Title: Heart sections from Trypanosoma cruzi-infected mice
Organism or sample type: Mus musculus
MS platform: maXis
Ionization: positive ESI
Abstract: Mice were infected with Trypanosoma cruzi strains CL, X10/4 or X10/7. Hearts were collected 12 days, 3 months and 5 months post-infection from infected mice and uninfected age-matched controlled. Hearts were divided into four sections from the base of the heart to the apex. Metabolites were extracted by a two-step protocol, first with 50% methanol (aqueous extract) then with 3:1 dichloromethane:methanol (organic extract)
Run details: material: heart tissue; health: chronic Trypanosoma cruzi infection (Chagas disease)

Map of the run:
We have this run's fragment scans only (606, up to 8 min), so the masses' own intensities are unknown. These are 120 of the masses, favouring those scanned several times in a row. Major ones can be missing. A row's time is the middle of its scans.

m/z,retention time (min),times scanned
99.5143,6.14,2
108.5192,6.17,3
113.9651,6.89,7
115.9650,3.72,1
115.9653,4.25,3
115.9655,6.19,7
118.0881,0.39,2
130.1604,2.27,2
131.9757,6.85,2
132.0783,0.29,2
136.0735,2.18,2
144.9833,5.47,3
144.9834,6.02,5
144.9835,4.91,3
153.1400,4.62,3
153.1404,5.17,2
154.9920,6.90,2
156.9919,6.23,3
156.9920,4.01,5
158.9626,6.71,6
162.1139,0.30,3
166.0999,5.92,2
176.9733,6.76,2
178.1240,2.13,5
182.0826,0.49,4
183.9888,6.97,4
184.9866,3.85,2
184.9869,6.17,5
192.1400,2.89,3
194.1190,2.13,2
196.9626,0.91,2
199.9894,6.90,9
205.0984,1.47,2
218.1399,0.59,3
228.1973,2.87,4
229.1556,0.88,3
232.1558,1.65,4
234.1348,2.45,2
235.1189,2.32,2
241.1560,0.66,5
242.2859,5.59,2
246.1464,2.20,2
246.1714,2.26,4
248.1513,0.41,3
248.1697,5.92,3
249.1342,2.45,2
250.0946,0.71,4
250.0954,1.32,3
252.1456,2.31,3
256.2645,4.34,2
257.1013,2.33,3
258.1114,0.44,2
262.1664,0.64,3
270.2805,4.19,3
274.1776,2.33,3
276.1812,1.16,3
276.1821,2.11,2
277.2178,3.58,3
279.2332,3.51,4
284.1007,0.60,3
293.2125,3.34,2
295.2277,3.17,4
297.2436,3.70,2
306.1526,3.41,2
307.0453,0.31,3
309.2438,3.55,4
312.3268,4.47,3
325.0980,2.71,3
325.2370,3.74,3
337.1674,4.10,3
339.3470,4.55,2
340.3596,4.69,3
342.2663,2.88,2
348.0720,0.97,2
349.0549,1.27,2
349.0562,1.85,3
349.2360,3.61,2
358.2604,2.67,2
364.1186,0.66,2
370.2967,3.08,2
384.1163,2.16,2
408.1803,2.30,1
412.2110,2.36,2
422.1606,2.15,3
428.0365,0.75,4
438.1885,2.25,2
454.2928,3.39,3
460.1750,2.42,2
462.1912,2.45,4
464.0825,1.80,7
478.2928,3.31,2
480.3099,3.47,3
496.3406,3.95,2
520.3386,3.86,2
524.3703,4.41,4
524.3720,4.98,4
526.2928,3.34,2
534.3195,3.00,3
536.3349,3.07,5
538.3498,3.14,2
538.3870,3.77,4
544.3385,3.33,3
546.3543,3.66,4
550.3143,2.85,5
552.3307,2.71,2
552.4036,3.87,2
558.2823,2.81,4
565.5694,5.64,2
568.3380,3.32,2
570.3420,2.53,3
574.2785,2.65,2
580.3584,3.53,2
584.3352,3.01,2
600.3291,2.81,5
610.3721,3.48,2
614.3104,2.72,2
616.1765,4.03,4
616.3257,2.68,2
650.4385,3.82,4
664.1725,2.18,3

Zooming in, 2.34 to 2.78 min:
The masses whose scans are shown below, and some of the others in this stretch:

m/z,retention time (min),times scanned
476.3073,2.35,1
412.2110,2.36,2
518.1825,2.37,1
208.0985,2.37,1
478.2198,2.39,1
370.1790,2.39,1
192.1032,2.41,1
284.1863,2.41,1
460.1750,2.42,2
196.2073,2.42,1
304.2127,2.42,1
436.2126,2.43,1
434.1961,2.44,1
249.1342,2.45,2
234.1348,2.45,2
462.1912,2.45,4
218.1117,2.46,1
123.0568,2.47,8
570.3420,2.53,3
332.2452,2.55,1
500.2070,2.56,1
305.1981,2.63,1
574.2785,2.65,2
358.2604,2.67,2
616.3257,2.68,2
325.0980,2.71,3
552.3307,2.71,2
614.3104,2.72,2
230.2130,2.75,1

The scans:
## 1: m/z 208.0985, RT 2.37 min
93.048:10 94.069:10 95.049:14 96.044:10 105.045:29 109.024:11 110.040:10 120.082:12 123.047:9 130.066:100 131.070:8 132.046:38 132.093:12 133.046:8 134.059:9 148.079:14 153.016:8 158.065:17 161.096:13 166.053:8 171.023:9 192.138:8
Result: Best ion formula, uncertain: C11H14NO3+.
Peak assignments:
- 166.053 C8H8NO3+
- 148.079 C9H10NO+
- 132.046 C8H6NO+
- 130.066 C9H8N+
- 123.047 C7H7O2+
- 120.082 C8H10N+
- 96.044 C5H6NO+
- 95.049 C6H7O+

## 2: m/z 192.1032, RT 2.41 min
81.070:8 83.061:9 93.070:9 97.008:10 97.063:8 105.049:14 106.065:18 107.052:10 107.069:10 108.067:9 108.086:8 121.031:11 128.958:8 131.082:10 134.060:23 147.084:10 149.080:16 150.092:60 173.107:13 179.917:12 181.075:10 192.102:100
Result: Best ion formula, uncertain: C11H14NO2+.
Peak assignments:
- 192.102 precursor
- 150.092 C9H12NO+
- 147.084 C10H11O+
- 134.060 C8H8NO+
- 121.031 C7H5O2+
- 107.052 C7H7O+
- 106.065 C7H8N+
- 93.070 C7H9+
- 81.070 C6H9+

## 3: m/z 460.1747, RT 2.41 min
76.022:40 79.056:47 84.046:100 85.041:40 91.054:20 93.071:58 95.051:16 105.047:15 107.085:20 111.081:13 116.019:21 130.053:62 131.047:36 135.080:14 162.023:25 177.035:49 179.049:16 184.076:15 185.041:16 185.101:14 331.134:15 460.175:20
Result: Best ion formula, uncertain: C19H30N3O8S+.
Peak assignments:
- 460.175 precursor
- 331.134 C14H23N2O5S+
- 185.101 C10H17OS+
- 162.023 C5H8NO3S+
- 131.047 C4H7N2O3+
- 116.019 C4H6NOS+
- 111.081 C7H11O+
- 107.085 C8H11+
- 105.047 C6H5N2+
- 95.051 C6H7O+
- 93.071 C7H9+
- 91.054 C7H7+
- 85.041 C3H5N2O+
- 84.046 C4H6NO+
- 79.056 C6H7+
- 76.022 C2H6NS+
Structure candidates for C19H29N3O8S [M+H]+, most likely first:
- CCC=CC=CC(CC(=O)O)SCC(NC(=O)CCC(N)C(=O)O)C(=O)NCC(=O)O (in silico) (0.10)
- other (0.90)

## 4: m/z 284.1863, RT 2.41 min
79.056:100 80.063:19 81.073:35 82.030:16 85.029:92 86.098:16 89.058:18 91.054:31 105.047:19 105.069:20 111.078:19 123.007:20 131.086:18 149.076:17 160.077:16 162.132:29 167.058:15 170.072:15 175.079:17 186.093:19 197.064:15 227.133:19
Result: Best ion formula, uncertain: C15H26NO4+.

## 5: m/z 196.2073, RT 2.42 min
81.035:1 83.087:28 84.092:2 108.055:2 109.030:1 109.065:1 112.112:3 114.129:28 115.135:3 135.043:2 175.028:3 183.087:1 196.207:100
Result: [M+H]+ of C13H25N; best candidate, uncertain: N,N-Dicyclohexylmethylamine, CN(C1CCCCC1)C1CCCCC1.
Peak assignments:
- 196.207 precursor
- 114.129 C7H16N+
- 112.112 C7H14N+
- 83.087 C6H11+
Structure candidates for C13H25N [M+H]+, most likely first:
- N,N-Dicyclohexylmethylamine, CN(C1CCCCC1)C1CCCCC1 (0.57)
- N-hept-6-enylcyclohexanamine, C=CCCCCCNC1CCCCC1 (0.07)
- other (0.36)

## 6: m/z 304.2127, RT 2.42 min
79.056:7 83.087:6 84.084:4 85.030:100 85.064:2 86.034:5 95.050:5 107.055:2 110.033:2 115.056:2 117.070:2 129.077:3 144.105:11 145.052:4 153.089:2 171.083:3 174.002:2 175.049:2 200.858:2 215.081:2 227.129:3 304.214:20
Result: Tentatively the lipid CAR 8:0;O (C15H29NO5, [M+H]+).
Peak assignments:
- 304.214 precursor
- 145.052 C6H9O4+
- 144.105 C7H14NO2+
- 95.050 C6H7O+
- 85.030 C4H5O2+
- 84.084 C5H10N+
- 83.087 C6H11+
- 79.056 C6H7+

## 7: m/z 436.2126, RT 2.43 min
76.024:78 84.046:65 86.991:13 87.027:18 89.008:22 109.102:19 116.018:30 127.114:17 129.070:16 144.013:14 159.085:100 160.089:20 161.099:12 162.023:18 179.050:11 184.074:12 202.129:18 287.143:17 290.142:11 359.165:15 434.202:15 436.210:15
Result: Ion C18H34N3O7S+, likely [M+H]+ of C18H33N3O7S; structure open.
Peak assignments:
- 359.165 C16H27N2O5S+
- 202.129 C10H20NOS+
- 162.023 C5H8NO3S+
- 161.099 C11H13O+
- 159.085 C8H15OS+
- 144.013 C5H6NO2S+
- 129.070 C10H9+
- 127.114 C8H15O+
- 116.018 C4H6NOS+
- 109.102 C8H13+
- 89.008 C3H5OS+
- 87.027 C4H7S+
- 86.991 C3H3OS+
- 84.046 C4H6NO+
- 76.024 C2H6NS+
Structure candidates for C18H33N3O7S [M+H]+, most likely first:
- NC(CCC(=O)NC(CSCCCCCCCCO)C(=O)NCC(=O)O)C(=O)O (in silico) (0.06)
- CCCCCC(CCO)SCC(NC(=O)CCC(N)C(=O)O)C(=O)NCC(=O)O (in silico) (0.05)
- Glutamyl-S-(C8H17O)-cysteinylglycine, CCCCCCCC(O)SCC(NC(=O)CCC(N)C(=O)O)C(=O)NCC(=O)O (0.03)
- other (0.86)

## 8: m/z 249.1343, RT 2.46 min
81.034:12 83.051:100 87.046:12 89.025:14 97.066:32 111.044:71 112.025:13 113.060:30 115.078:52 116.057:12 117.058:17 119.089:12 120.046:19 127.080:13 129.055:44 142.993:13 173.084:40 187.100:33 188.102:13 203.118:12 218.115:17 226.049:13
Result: Best ion formula, uncertain: C11H21O6+.
Peak assignments:
- 187.100 C9H15O4+
- 173.084 C8H13O4+
- 129.055 C6H9O3+
- 119.089 C9H11+
- 115.078 C6H11O2+
- 113.060 C6H9O2+
- 111.044 C6H7O2+
- 97.066 C6H9O+
- 89.025 C3H5O3+
- 87.046 C4H7O2+
- 83.051 C5H7O+
- 81.034 C5H5O+

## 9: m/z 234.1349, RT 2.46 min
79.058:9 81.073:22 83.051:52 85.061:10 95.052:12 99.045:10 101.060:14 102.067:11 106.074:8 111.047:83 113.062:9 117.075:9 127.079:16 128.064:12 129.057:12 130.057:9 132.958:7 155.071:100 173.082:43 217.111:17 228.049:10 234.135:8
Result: [M+NH4]+ of C10H16O5; best candidate, uncertain: Lactone G (AA-DEG), O=C1CCCCC(=O)OCCOCCO1. A better scan would help confirm this.
Peak assignments:
- 234.135 precursor
- 217.111 C10H17O5+
- 173.082 C8H13O4+
- 155.071 C8H11O3+
- 129.057 C6H9O3+
- 113.062 C6H9O2+
- 101.060 C5H9O2+
- 99.045 C5H7O2+
- 83.051 C5H7O+
Structure candidates for C10H16O5 [M+NH4]+, most likely first:
- Lactone G (AA-DEG), O=C1CCCCC(=O)OCCOCCO1 (0.59)
- other (0.41)

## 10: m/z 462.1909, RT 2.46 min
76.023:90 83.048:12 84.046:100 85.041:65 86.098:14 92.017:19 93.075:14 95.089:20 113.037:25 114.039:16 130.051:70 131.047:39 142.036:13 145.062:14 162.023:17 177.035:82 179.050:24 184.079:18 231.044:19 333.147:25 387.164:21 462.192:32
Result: Ion C19H32N3O8S+, likely [M+H]+ of C19H31N3O8S; structure open. Likely class: Carboxylic acids and derivatives.
Peak assignments:
- 462.192 precursor
- 387.164 C17H27N2O6S+
- 333.147 C17H21N2O5+
- 162.023 C5H8NO3S+
- 145.062 C5H9N2O3+
- 142.036 C2H8NO6+
- 131.047 C4H7N2O3+
- 130.051 C5H8NO3+
- 114.039 C5H8NS+
- 113.037 C4H5N2O2+
- 92.017 C2H6NOS+
- 86.098 C5H12N+
- 85.041 C3H5N2O+
- 84.046 C4H6NO+
- 76.023 C2H6NS+
Structure candidates for C19H31N3O8S [M+H]+, most likely first:
- CCCCCC1OC(=O)CC1SCC(NC(=O)CCC(N)C(=O)O)C(=O)NCC(=O)O (in silico) (0.08)
- CCCCC=CC(CC(=O)O)SCC(NC(=O)CCC(N)C(=O)O)C(=O)NCC(=O)O (in silico) (0.03)
- other (0.89)

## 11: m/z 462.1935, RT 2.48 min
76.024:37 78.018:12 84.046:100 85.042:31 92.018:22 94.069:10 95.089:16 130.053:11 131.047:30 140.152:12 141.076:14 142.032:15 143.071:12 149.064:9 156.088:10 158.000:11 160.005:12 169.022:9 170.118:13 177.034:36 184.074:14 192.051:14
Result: Best ion formula, uncertain: C19H32N3O8S+. Likely class: Carboxylic acids and derivatives. A better scan would help confirm this.
Peak assignments:
- 170.118 C9H16NO2+
- 149.064 C6H13O2S+
- 143.071 C7H11O3+
- 142.032 C6H8NOS+
- 141.076 C8H13S+
- 131.047 C4H7N2O3+
- 130.053 C5H8NO3+
- 92.018 C2H6NOS+
- 85.042 C3H5N2O+
- 84.046 C4H6NO+
- 78.018 CH4NO3+
- 76.024 C2H6NS+

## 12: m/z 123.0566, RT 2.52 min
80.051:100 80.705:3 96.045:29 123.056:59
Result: [M+H]+ of C6H6N2O; best candidate, uncertain: Nicotinamide, NC(=O)c1cccnc1. A better scan would help confirm this.
Peak assignments:
- 123.056 precursor
- 96.045 C5H6NO+
- 80.051 C5H6N+
Structure candidates for C6H6N2O [M+H]+, most likely first:
- Nicotinamide, NC(=O)c1cccnc1 (0.69)
- Isonicotinamide, NC(=O)c1ccncc1 (0.06)
- other (0.25)

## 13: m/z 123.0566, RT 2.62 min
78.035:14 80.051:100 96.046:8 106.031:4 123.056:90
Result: [M+H]+ of C6H6N2O; best candidate, uncertain: Nicotinamide, NC(=O)c1cccnc1. A better scan would help confirm this.
Peak assignments:
- 123.056 precursor
- 106.031 C6H4NO+
- 96.046 C5H6NO+
- 80.051 C5H6N+
- 78.035 C5H4N+
Structure candidates for C6H6N2O [M+H]+, most likely first:
- Nicotinamide, NC(=O)c1cccnc1 (0.70)
- other (0.30)

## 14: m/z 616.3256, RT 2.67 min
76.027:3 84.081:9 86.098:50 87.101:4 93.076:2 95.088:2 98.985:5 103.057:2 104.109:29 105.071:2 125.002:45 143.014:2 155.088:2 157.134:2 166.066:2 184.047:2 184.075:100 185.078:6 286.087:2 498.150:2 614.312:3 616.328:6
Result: Tentatively the lipid LPC 22:6;O3 (C30H50NO10P, [M+H]+).
Peak assignments:
- 616.328 precursor
- 125.002 C2H6O4P+
- 104.109 C5H14NO+
- 98.985 H4O4P+
- 86.098 C5H12N+
- 84.081 C5H10N+

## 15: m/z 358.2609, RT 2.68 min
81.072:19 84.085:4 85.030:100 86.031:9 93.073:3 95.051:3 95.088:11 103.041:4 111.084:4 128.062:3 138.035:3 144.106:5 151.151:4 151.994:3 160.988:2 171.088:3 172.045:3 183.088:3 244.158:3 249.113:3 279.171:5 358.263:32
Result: Best ion formula, uncertain: C19H36NO5+. A better scan would help confirm this.
Peak assignments:
- 358.263 precursor
- 95.088 C7H11+
- 85.030 C4H5O2+
- 81.072 C6H9+

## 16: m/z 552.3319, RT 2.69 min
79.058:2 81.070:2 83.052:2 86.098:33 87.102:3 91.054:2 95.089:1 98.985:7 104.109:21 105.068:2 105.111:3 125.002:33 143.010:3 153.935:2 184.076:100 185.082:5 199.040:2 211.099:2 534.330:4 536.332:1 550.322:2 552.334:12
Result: Tentatively the lipid PC 18:1;O (C26H50NO9P, [M+H]+).
Peak assignments:
- 552.334 precursor
- 125.002 C2H6O4P+
- 104.109 C5H14NO+
- 98.985 H4O4P+
- 86.098 C5H12N+

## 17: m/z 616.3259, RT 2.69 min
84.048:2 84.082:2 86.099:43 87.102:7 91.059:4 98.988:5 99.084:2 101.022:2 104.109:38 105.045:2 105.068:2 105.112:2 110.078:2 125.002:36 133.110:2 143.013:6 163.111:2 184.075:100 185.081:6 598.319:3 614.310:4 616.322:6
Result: Tentatively the lipid LPC 22:6;O3 (C30H50NO10P, [M+H]+).
Peak assignments:
- 184.075 C5H15NO4P+
- 125.002 C2H6O4P+
- 104.109 C5H14NO+
- 86.099 C5H12N+

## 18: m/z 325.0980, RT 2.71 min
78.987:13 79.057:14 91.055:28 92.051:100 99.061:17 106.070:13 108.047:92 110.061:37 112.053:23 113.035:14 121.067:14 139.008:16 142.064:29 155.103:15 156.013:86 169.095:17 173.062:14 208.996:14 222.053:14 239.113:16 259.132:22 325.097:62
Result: Ion C13H17N4O4S+, likely [M+H]+ of C13H16N4O4S; structure open. A better scan would help confirm this.
Peak assignments:
- 325.097 precursor
- 222.053 C9H8N3O4+
- 173.062 C11H9O2+
- 156.013 C6H6NO2S+
- 121.067 C8H9O+
- 113.035 C4H5N2O2+
- 110.061 C6H8NO+
- 108.047 C6H6NO+
- 106.070 C4H12NS+
- 92.051 C6H6N+
- 91.055 C7H7+
- 79.057 C6H7+
- 78.987 CH3O2S+

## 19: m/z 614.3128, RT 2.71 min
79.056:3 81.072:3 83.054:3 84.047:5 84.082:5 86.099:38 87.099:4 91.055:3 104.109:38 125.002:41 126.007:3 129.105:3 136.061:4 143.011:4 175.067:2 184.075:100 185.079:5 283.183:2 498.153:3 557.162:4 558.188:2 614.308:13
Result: Best ion formula, uncertain: C30H49NO10P+. Likely class: Glycerophospholipids. A better scan would help confirm this.
Peak assignments:
- 614.308 precursor
- 184.075 C5H15NO4P+
- 143.011 C2H8O5P+
- 125.002 C2H6O4P+
- 104.109 C5H14NO+
- 86.099 C5H12N+
- 84.082 C5H10N+

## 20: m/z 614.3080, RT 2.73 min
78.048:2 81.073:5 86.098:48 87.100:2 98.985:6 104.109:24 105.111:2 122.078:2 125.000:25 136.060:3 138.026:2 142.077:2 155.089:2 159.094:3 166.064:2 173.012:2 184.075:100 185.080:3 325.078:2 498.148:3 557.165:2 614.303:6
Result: Best ion formula, uncertain: C30H49NO10P+. Likely class: Glycerophospholipids.
Peak assignments:
- 184.075 C5H15NO4P+
- 125.000 C2H6O4P+
- 104.109 C5H14NO+
- 98.985 H4O4P+
- 86.098 C5H12N+

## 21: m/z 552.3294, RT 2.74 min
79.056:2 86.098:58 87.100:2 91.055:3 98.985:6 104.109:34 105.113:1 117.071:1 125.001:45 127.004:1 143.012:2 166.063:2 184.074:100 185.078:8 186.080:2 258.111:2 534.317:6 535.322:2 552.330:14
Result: Tentatively the lipid PC 18:1;O (C26H50NO9P, [M+H]+).
Peak assignments:
- 552.330 precursor
- 184.074 C5H15NO4P+
- 125.001 C2H6O4P+
- 104.109 C5H14NO+
- 98.985 H4O4P+
- 86.098 C5H12N+

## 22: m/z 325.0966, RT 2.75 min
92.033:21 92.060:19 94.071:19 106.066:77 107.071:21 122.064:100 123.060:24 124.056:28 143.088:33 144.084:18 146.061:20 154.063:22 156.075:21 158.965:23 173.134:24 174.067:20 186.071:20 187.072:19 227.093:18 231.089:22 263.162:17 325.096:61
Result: Ion C13H17N4O4S+, likely [M+H]+ of C13H16N4O4S; structure open. A better scan would help confirm this.
Peak assignments:
- 325.096 precursor
- 231.089 C11H11N4O2+
- 227.093 C12H11N4O+
- 187.072 C7H11N2O4+
- 186.071 C7H12N3OS+
- 174.067 C9H8N3O+
- 154.063 C6H8N3O2+
- 146.061 C9H8NO+
- 144.084 C7H14NS+
- 143.088 C11H11+
- 123.060 C3H11N2OS+
- 122.064 C4H12NOS+
- 106.066 C7H8N+
- 92.033 C2H6NO3+
Structure candidates for C13H16N4O4S [M+H]+, most likely first:
- CCOc1ncnc(NS(=O)(=O)c2ccc(N)cc2)c1OC (0.08)
- CCOCn1ccc(NS(=O)(=O)c2ccc(N)cc2)nc1=O (0.04)
- other (0.88)

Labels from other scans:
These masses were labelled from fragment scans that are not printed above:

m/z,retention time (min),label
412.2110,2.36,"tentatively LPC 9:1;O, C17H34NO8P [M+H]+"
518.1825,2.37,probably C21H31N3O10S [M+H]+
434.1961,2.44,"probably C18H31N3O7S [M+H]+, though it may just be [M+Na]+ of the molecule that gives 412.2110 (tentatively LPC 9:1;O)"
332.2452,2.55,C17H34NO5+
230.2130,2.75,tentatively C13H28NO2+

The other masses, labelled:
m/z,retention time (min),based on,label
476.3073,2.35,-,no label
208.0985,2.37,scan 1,tentatively C11H14NO3+
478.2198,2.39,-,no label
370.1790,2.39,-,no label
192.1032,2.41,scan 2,tentatively C11H14NO2+
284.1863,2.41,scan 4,tentatively C15H26NO4+
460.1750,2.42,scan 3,tentatively C19H30N3O8S+
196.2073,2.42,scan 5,"tentatively N,N-Dicyclohexylmethylamine, C13H25N [M+H]+, usually a lab contaminant"
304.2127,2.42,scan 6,"tentatively CAR 8:0;O, C15H29NO5 [M+H]+"
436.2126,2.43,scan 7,probably C18H33N3O7S [M+H]+
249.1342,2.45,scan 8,tentatively C11H21O6+
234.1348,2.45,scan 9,"tentatively Lactone G (AA-DEG), C10H16O5 [M+NH4]+, usually a lab contaminant"
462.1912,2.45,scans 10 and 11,probably C19H31N3O8S [M+H]+
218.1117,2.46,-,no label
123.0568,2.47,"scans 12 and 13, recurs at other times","tentatively Nicotinamide, C6H6N2O [M+H]+ (perhaps background, or a peak's tail)"
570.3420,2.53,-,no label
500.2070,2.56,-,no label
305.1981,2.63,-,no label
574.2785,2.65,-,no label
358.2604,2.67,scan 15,tentatively C19H36NO5+
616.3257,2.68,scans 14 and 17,"tentatively LPC 22:6;O3, C30H50NO10P [M+H]+"
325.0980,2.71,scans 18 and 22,probably C13H16N4O4S [M+H]+
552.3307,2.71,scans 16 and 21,"tentatively PC 18:1;O, C26H50NO9P [M+H]+"
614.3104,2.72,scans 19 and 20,tentatively C30H49NO10P+